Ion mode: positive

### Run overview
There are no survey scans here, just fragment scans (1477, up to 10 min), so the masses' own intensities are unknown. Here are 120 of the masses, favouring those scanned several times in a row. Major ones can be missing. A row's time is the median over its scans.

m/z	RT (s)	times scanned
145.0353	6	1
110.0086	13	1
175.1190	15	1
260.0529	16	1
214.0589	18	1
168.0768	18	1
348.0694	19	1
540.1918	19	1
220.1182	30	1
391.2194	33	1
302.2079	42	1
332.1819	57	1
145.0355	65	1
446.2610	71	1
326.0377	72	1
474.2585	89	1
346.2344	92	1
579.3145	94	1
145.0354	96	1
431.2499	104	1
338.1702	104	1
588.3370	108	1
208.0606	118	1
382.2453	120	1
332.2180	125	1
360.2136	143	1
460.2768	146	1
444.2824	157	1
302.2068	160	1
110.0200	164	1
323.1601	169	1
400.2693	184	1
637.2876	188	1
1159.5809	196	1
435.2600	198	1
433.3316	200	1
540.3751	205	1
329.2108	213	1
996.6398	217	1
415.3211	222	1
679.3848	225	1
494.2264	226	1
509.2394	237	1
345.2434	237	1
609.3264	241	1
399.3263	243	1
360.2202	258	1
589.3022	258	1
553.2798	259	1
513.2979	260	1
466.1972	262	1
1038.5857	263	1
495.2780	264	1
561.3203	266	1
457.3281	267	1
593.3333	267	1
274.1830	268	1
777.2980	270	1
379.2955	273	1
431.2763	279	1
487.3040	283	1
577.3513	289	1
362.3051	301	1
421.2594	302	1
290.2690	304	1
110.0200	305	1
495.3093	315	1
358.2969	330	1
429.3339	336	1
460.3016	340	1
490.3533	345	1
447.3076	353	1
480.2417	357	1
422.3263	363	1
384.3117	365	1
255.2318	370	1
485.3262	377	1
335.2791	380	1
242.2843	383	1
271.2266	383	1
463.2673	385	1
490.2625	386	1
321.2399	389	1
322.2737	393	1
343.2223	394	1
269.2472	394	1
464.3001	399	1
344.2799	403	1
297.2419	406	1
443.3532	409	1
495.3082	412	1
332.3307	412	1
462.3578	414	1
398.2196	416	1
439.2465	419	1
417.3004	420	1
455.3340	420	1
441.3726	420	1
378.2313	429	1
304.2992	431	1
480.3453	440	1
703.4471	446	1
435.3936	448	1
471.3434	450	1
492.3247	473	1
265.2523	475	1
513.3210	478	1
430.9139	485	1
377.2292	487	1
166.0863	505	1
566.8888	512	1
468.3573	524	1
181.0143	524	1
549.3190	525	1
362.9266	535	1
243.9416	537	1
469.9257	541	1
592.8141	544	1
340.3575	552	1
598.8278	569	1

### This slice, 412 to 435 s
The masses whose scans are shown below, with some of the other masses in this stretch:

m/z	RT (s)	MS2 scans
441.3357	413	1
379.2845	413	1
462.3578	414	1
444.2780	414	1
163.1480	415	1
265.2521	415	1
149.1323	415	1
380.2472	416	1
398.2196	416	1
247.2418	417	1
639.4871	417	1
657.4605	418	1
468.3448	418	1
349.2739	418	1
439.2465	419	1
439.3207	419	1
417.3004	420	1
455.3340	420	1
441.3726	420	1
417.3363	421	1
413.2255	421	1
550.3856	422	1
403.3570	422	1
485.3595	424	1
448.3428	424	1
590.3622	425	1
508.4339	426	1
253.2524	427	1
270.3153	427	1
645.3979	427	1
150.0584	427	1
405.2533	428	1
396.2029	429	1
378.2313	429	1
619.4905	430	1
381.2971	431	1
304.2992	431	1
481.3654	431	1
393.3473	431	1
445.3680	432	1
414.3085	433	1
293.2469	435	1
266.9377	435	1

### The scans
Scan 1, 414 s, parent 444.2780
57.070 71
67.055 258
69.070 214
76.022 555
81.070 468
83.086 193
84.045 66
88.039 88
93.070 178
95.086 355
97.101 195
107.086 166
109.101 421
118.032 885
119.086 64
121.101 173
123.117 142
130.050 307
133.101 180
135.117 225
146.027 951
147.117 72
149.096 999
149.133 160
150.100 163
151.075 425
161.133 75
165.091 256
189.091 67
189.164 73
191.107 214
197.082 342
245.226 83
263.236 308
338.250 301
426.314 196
Ion formula probably C23H42NO5S+.
Assigned peaks:
- 263.236 C18H31O+
- 245.226 C18H29+
- 197.082 C10H13O4+
- 191.107 C12H15O2+
- 189.164 C14H21+
- 189.091 C12H13O2+
- 165.091 C10H13O2+
- 161.133 C12H17+
- 151.075 C9H11O2+
- 149.133 C11H17+
- 149.096 C10H13O+
- 147.117 C11H15+
- 146.027 C5H8NO2S+
- 135.117 C10H15+
- 133.101 C10H13+
- 130.050 C5H8NO3+
- 123.117 C9H15+
- 121.101 C9H13+
- 119.086 C9H11+
- 118.032 C4H8NOS+
- 109.101 C8H13+
- 107.086 C8H11+
- 97.101 C7H13+
- 95.086 C7H11+
- 93.070 C7H9+
- 88.039 C3H6NO2+
- 84.045 C4H6NO+
- 83.086 C6H11+
- 81.070 C6H9+
- 76.022 C2H6NS+
- 69.070 C5H9+
- 67.055 C5H7+
- 57.070 C4H9+

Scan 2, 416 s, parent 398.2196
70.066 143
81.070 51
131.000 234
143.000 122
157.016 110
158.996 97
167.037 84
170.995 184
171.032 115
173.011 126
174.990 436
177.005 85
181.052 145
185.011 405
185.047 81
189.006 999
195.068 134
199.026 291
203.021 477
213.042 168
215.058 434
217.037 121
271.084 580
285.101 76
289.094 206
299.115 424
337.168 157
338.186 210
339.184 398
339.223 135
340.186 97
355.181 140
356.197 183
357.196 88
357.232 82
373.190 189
By mass alone: 81.070 C6H9+, 70.066 C4H8N+.

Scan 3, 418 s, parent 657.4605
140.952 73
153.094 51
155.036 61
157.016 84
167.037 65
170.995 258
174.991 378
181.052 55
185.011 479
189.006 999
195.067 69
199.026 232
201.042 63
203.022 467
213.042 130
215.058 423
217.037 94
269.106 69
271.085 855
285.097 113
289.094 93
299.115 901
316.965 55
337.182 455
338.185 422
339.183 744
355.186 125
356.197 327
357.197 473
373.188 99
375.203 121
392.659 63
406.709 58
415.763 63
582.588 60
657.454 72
Tentative formulas, best first: C35H66N2O7P+ 0.16.

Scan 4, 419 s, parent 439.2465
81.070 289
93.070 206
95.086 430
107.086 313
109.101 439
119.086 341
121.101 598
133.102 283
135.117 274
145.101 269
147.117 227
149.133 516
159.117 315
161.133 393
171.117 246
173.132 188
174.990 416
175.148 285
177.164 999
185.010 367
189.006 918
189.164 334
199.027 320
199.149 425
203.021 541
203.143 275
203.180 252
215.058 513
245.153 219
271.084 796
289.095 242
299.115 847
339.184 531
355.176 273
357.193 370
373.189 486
By mass alone: 173.132 C13H17+, 171.117 C13H15+, 161.133 C12H17+, 159.117 C12H15+, 149.133 C11H17+, 147.117 C11H15+, 145.101 C11H13+, 135.117 C10H15+, 133.102 C10H13+, 121.101 C9H13+, 119.086 C9H11+, 109.101 C8H13+, 107.086 C8H11+, 95.086 C7H11+, 93.070 C7H9+, 81.070 C6H9+.

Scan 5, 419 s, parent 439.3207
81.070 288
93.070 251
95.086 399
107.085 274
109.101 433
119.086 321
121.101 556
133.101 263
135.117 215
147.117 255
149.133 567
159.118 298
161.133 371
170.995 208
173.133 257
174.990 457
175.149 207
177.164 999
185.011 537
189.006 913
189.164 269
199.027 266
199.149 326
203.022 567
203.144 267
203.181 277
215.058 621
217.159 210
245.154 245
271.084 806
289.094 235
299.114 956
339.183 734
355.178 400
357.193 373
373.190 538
Ion C29H43O3+, likely [M+H]+ of C29H42O3; structure open.

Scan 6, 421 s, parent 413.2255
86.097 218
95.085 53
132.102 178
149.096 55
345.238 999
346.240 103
By mass alone: 95.085 C7H11+, 86.097 C5H12N+. Tentative formulas, best first: C24H33N2O2S+ 0.21.

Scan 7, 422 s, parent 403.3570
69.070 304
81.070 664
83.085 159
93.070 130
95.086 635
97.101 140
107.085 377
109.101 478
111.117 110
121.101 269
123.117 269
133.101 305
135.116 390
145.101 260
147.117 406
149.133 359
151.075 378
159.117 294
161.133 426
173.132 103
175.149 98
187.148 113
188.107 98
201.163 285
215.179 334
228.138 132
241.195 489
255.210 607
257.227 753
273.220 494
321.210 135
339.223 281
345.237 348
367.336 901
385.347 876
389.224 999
Composition C27H47O2+; not identified further. Class: Steroids and steroid derivatives.
Assigned peaks:
- 385.347 C27H45O+ (loss of H2O)
- 367.336 C27H43+ (loss of 2 H2O)
- 273.220 C19H29O+
- 257.227 C19H29+
- 215.179 C16H23+
- 201.163 C15H21+
- 187.148 C14H19+
- 175.149 C13H19+
- 173.132 C13H17+
- 161.133 C12H17+
- 159.117 C12H15+
- 151.075 C9H11O2+
- 149.133 C11H17+
- 147.117 C11H15+
- 145.101 C11H13+
- 135.116 C10H15+
- 133.101 C10H13+
- 123.117 C9H15+
- 121.101 C9H13+
- 111.117 C8H15+
- 109.101 C8H13+
- 107.085 C8H11+
- 97.101 C7H13+
- 95.086 C7H11+
- 93.070 C7H9+
- 83.085 C6H11+
- 81.070 C6H9+
- 69.070 C5H9+

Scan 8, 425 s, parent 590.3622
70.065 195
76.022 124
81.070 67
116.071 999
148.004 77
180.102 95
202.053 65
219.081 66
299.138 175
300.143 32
Ion formula probably C32H52N3O5S+.
Assigned peaks:
- 299.138 C17H19N2O3+
- 202.053 C8H12NO3S+
- 180.102 C10H14NO2+
- 116.071 C5H10NO2+
- 81.070 C6H9+
- 76.022 C2H6NS+
- 70.065 C4H8N+

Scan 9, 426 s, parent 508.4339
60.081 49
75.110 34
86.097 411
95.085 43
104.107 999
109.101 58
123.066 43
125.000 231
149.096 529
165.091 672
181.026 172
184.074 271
By mass alone: 109.101 C8H13+, 104.107 C5H14NO+, 86.097 C5H12N+. Tentative formulas, best first: C31H58NO4+ 0.33.

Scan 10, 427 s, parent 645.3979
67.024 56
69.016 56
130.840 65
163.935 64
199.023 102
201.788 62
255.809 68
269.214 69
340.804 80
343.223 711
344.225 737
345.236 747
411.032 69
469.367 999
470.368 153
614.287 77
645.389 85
Ion formula probably C35H58NaO9+.
Assigned peaks:
- 469.367 C29H50NaO3+
- 343.223 C20H32NaO3+

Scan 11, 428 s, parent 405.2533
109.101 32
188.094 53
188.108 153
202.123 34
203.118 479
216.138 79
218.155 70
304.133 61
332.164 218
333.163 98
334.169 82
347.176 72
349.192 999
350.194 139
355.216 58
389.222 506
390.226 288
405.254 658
Ion formula probably C26H33N2O2+.
Assigned peaks:
- 405.254 C26H33N2O2+ (precursor)
- 389.222 C25H29N2O2+ (loss of CH4)
- 355.216 C25H27N2+
- 349.192 C22H25N2O2+ (loss of C4H8)
- 347.176 C22H23N2O2+ (loss of C4H10)
- 332.164 C22H22NO2+ (loss of C4H11N)
- 304.133 C20H18NO2+
- 218.155 C14H20NO+
- 216.138 C14H18NO+
- 203.118 C12H15N2O+
- 188.108 C12H14NO+

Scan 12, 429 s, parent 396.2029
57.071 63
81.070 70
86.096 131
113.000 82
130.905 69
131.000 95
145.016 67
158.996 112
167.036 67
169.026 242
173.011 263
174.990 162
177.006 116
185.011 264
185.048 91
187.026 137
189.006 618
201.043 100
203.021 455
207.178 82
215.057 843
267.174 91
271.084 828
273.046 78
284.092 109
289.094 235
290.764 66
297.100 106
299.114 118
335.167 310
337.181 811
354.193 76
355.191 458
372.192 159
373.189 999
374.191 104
By mass alone: 86.096 C5H12N+, 81.070 C6H9+, 57.071 C4H9+.

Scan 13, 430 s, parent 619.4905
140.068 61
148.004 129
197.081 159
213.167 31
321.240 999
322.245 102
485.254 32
Ion C36H68NaO6+, likely [2M+Na]+ of C18H34O3; structure open. This ion alone may not settle the call.
Assigned peaks:
- 321.240 C18H34NaO3+
- 197.081 C10H13O4+

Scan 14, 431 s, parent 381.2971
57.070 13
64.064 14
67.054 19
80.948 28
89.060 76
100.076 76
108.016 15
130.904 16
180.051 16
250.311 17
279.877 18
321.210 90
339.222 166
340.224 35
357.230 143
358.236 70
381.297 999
By mass alone: 89.060 C4H9O2+, 67.054 C5H7+, 57.070 C4H9+.

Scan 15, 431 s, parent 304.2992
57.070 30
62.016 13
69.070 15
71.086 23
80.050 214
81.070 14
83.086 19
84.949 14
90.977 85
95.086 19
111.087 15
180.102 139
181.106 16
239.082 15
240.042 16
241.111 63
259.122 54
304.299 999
Composition C21H38N+; not identified further. A better scan would help confirm this.

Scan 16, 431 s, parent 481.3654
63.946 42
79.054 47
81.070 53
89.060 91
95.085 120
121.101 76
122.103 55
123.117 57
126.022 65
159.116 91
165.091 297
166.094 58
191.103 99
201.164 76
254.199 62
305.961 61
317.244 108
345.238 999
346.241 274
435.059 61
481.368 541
By mass alone: 159.116 C12H15+, 123.117 C9H15+, 121.101 C9H13+, 95.085 C7H11+, 89.060 C4H9O2+, 81.070 C6H9+.

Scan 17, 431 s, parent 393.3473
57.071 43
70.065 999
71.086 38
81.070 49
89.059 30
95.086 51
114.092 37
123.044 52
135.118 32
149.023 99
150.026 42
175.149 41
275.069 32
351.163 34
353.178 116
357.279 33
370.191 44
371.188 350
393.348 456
By mass alone: 95.086 C7H11+, 70.065 C4H8N+.

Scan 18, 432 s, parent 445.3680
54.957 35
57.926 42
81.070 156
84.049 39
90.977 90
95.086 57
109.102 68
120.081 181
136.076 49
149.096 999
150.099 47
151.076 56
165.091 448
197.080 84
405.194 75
Tentative formulas, best first: C29H49O3+ 0.56. If C29H49O3+: fragments: 165.091 C10H13O2+, 151.076 C9H11O2+, 149.096 C10H13O+, 109.102 C8H13+, 95.086 C7H11+, 81.070 C6H9+.

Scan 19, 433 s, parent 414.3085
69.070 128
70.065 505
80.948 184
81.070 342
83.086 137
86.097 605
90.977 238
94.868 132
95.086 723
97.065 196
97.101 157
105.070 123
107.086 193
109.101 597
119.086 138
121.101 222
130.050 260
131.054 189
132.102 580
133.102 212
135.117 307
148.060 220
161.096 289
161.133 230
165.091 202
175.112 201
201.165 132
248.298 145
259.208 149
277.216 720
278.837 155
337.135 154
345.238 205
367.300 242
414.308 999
By mass alone: 161.133 C12H17+, 135.117 C10H15+, 133.102 C10H13+, 130.050 C5H8NO3+, 121.101 C9H13+, 119.086 C9H11+, 109.101 C8H13+, 107.086 C8H11+, 105.070 C8H9+, 97.101 C7H13+, 95.086 C7H11+, 86.097 C5H12N+, 83.086 C6H11+, 81.070 C6H9+, 70.065 C4H8N+, 69.070 C5H9+.

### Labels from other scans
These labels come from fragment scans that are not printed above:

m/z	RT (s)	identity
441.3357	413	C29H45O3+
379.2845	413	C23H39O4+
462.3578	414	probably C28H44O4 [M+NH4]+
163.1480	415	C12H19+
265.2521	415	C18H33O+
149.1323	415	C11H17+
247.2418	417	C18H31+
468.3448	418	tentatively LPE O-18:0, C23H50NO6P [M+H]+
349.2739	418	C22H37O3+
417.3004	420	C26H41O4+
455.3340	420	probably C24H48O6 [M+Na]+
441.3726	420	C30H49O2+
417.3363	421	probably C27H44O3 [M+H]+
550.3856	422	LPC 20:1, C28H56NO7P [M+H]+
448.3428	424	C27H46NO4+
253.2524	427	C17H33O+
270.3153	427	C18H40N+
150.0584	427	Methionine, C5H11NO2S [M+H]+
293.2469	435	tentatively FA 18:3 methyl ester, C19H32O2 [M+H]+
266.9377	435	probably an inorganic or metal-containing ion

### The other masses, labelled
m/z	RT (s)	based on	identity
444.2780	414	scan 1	tentatively C23H42NO5S+
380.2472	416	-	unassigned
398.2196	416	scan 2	unassigned
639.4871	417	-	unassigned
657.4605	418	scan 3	unassigned
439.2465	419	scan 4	unassigned
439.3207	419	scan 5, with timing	probably C29H42O3 [M+H]+, though it may just be [M+Na]+ of the molecule that gives 417.3363 (C27H44O3)
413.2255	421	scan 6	unassigned
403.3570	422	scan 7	C27H47O2+
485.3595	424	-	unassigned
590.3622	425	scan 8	tentatively C32H52N3O5S+
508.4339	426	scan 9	unassigned
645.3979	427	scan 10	tentatively C35H58NaO9+
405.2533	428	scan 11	tentatively C26H33N2O2+
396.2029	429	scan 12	unassigned
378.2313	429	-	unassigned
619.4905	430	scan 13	probably C18H34O3 [2M+Na]+
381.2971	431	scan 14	unassigned
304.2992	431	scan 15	probably C21H38N+
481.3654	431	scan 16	unassigned
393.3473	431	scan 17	unassigned
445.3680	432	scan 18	unassigned
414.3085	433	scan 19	unassigned